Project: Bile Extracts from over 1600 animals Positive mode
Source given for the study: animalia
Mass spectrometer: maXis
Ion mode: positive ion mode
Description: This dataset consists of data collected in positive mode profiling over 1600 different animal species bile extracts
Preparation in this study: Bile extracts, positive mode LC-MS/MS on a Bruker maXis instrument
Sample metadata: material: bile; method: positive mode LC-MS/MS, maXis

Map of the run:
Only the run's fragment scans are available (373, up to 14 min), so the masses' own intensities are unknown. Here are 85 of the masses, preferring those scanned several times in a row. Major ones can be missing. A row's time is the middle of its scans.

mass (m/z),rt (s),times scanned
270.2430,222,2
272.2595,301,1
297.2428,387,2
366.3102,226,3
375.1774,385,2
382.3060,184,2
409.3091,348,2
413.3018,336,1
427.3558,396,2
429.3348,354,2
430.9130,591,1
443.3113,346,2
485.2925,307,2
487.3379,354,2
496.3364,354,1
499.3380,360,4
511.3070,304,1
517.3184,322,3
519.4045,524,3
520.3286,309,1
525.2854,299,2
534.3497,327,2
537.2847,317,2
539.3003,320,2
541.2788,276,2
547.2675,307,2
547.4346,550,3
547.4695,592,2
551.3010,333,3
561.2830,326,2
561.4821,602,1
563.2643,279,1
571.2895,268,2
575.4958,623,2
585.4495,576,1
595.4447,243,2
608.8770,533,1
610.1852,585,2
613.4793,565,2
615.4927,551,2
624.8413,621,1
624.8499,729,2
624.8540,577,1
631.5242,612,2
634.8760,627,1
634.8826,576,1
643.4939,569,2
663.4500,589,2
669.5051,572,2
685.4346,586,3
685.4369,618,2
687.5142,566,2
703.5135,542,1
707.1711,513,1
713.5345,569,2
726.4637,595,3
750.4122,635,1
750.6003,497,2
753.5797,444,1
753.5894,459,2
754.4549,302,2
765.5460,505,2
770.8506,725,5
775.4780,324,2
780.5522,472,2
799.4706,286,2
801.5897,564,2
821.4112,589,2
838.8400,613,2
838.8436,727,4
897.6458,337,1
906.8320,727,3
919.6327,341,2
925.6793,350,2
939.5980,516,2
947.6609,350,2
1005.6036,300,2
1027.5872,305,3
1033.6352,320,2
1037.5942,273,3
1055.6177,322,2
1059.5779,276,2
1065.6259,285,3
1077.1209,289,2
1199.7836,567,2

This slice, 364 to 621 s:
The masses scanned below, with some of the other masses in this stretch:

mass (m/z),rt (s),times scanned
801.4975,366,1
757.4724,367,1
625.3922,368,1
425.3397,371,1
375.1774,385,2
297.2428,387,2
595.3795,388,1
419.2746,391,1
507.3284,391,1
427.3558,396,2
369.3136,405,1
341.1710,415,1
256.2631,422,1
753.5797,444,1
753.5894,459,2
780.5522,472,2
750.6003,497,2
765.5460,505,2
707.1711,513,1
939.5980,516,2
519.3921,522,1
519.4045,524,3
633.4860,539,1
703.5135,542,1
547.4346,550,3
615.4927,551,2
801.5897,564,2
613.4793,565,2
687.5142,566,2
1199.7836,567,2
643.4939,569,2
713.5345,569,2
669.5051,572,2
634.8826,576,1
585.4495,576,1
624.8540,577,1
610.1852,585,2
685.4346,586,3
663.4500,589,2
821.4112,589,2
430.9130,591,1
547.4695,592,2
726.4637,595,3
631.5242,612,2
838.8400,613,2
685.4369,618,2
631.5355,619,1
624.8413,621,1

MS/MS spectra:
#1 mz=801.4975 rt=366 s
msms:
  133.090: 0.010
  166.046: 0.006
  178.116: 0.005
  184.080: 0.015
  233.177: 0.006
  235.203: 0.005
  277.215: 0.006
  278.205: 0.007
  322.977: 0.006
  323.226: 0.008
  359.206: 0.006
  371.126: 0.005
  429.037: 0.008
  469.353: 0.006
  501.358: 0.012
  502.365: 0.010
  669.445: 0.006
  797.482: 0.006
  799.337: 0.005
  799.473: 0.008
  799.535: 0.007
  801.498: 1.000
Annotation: Best ion formula, uncertain: C40H74NaO14+. Another ion of the same compound would help confirm this.

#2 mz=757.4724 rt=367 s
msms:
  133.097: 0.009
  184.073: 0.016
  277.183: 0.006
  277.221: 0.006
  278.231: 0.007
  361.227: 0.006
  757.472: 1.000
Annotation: Best ion formula, uncertain: C39H70N2O10P+. Confidence 0.59.
Fragment ions: 133.097 C5H13N2O2+; 184.073 C5H15NO4P+; 278.231 C14H32NO4+; 757.472 precursor

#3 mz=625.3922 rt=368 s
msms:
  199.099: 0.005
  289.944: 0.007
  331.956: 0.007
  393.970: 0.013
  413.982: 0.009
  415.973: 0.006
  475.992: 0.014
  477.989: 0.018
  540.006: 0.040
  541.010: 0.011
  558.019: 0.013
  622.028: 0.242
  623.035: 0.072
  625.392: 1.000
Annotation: Best ion formula, uncertain: C30H59NO10P+. The selected precursor is its M+1 isotope peak.

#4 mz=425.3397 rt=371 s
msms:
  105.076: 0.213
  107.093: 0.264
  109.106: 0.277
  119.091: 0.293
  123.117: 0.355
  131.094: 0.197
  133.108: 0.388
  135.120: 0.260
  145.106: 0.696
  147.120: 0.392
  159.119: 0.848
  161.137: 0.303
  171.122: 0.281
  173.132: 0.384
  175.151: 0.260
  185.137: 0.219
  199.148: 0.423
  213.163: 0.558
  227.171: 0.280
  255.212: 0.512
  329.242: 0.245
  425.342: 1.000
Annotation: Best ion formula, uncertain: C29H45O2+. Some main peaks are unassigned, so the spectrum may be mixed.

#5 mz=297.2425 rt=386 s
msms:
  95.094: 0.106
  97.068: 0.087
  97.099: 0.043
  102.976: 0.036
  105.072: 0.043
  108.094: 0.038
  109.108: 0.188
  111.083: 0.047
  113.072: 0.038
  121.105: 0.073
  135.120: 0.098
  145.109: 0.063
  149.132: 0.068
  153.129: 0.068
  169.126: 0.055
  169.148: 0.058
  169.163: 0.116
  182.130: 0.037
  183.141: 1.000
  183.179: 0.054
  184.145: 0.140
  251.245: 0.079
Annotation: Best ion formula, uncertain: C18H33O3+. This scan alone may not settle the call. Some main peaks are unassigned, so the spectrum may be mixed.

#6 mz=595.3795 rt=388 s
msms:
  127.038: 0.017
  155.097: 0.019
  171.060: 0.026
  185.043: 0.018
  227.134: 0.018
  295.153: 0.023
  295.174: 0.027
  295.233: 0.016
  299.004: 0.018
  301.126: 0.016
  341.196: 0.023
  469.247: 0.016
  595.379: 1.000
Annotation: Ion C33H55O9+, likely [M+H]+ of C33H54O9; structure open. Another ion of the same compound would help confirm this. Confidence 0.75.
Fragment ions: 127.038 C6H7O3+; 185.043 C8H9O5+; 295.153 C16H23O5+; 295.174 C13H27O7+; 301.126 C14H21O7+; 341.196 C18H29O6+; 469.247 C24H37O9+; 595.379 precursor

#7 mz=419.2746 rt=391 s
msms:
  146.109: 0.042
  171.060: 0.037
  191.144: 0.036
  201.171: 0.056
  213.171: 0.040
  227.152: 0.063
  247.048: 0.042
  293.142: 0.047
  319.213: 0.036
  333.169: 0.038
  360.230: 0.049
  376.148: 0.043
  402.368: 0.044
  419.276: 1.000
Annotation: Best ion formula, uncertain: C25H39O5+. This scan alone may not settle the call.

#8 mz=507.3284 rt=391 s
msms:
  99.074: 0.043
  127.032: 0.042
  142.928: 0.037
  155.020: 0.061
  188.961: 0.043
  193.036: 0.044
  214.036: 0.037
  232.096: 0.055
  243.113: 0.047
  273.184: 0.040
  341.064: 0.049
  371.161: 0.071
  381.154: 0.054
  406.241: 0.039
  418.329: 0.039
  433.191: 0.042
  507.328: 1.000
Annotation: Composition C27H48NaO7+; not identified further. Another ion of the same compound would help confirm this.

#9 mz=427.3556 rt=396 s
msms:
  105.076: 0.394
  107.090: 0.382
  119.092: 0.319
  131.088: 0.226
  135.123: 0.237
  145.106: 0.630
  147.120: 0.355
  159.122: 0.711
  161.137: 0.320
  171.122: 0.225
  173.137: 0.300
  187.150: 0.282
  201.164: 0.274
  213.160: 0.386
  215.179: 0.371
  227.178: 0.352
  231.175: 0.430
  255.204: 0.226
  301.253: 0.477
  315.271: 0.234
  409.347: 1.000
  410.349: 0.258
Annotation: Composition C29H47O2+; not identified further. This scan alone may not settle the call. Some main peaks are unassigned, so the spectrum may be mixed.

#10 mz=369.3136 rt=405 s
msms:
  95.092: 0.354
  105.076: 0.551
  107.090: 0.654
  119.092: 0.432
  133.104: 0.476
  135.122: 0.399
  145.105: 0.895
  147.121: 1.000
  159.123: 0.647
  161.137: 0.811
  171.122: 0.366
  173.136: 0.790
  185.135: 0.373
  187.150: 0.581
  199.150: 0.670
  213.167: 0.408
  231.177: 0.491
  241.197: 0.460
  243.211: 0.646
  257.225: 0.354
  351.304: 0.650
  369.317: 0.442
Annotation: Composition C26H41O+; not identified further. This scan alone may not settle the call. Some main peaks are unassigned, so the spectrum may be mixed.

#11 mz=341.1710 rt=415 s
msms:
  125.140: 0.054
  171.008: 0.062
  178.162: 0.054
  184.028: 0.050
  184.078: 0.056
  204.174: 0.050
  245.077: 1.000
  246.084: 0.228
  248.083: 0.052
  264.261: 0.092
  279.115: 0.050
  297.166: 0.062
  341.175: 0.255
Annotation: Ion C19H26NaO4+, likely [M+Na]+ of C19H26O4; structure open. Confidence 0.74.
Fragment ions: 245.077 C12H14NaO4+ (C7H12 lost); 341.175 precursor
Structure candidates for C19H26O4 [M+Na]+, most likely first: 0.42 CCCCOC(=O)c1ccccc1C(=O)OC1(C)CCCCC1; 0.11 CC(C)COC(=O)c1ccccc1C(=O)OC1(C)CCCCC1; 0.07 CCCCOC(=O)c1ccccc1C(=O)OC(C)C1CCCC1; 0.40 other

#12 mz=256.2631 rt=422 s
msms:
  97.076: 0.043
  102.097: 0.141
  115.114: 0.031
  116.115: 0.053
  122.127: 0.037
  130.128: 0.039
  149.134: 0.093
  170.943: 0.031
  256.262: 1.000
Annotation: Best ion formula, uncertain: C16H34NO+. This scan alone may not settle the call.

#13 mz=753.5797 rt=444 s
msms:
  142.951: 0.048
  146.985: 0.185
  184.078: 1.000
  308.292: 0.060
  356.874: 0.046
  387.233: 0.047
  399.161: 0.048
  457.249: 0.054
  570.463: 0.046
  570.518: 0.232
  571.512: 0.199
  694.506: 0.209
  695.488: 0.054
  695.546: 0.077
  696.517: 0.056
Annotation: Best ion formula, uncertain: C41H83N2NaO6P+.

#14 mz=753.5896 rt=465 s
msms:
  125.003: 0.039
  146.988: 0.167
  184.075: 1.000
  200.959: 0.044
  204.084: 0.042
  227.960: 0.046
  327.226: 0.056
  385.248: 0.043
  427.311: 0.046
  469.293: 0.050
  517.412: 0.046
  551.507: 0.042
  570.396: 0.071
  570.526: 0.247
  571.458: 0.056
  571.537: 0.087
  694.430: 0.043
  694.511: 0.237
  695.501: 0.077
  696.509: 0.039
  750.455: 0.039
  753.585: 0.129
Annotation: Ion C43H82N2O6P+, likely [M+H]+ of C43H81N2O6P; structure open. Confidence 0.76.
Fragment ions: 184.075 C12H10NO+; 427.311 C23H44N2O3P+; 570.396 C31H57NO6P+; 570.526 C38H68NO2+; 571.458 C32H64N2O4P+; 694.511 C40H73NO6P+ (C3H9N lost); 753.585 precursor

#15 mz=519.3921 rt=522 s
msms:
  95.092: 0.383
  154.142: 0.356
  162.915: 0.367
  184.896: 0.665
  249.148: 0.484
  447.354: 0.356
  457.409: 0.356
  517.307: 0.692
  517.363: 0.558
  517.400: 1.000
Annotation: Best ion formula, uncertain: C30H54NaO5+. The selected precursor is its M+2 isotope peak.

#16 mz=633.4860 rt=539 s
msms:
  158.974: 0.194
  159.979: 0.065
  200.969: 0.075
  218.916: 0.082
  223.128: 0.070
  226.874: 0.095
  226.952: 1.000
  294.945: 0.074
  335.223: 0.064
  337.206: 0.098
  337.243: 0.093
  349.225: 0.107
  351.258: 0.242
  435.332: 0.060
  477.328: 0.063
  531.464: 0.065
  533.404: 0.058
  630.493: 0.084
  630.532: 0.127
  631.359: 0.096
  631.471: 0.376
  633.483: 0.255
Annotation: Best ion formula, uncertain: C37H68NaO6+. The selected precursor is its M+2 isotope peak.

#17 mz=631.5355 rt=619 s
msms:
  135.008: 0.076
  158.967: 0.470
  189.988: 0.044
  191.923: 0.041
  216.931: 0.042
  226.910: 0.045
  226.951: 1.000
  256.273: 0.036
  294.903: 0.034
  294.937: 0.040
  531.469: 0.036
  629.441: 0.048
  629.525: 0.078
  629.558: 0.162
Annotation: Reads as inorganic or metal-containing ion. Confidence 0.80.

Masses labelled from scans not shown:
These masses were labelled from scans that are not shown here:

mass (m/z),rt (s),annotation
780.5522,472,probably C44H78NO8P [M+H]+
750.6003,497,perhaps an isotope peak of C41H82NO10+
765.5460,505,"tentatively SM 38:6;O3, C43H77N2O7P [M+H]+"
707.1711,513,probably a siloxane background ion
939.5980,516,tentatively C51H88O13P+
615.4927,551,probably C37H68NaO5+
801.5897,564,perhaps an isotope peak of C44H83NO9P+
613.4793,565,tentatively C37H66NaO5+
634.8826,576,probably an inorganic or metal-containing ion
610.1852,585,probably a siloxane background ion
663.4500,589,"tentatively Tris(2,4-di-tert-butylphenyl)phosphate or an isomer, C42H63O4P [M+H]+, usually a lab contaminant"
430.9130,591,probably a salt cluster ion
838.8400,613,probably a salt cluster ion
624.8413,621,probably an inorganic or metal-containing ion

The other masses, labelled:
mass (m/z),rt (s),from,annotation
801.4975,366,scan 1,tentatively C40H74NaO14+
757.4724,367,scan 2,tentatively C39H70N2O10P+
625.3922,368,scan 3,perhaps an isotope peak of C30H59NO10P+
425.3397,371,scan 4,tentatively C29H45O2+ (the spectrum may be mixed)
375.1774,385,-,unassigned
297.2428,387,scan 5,tentatively C18H33O3+ (the spectrum may be mixed)
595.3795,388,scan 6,probably C33H54O9 [M+H]+
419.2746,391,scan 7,tentatively C25H39O5+
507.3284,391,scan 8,probably C27H48NaO7+
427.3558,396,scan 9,probably C29H47O2+ (the spectrum may be mixed)
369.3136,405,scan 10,probably C26H41O+ (the spectrum may be mixed)
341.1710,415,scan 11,probably C19H26O4 [M+Na]+
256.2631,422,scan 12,tentatively C16H34NO+
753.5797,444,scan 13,tentatively C41H83N2NaO6P+
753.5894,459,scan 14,probably C43H81N2O6P [M+H]+
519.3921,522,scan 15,perhaps an isotope peak of C30H54NaO5+
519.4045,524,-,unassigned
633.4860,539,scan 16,perhaps an isotope peak of C37H68NaO6+
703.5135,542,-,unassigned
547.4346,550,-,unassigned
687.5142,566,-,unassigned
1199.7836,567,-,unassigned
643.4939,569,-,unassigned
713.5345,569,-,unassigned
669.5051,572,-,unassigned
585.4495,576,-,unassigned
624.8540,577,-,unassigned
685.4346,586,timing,"probably [M+Na]+ of the molecule that gives 663.4500 (tentatively Tris(2,4-di-tert-butylphenyl)phosphate or an isomer), usually a lab contaminant"
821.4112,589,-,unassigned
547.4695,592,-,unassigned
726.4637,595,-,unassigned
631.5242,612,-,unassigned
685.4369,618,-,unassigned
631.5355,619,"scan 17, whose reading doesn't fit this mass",unassigned

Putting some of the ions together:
- At 589 s, 2 masses probably come from one molecule, tentatively Tris(2,4-di-tert-butylphenyl)phosphate or an isomer (C42H63O4P), usually a lab contaminant: 663.4500 [M+H]+ and 685.4346 [M+Na]+.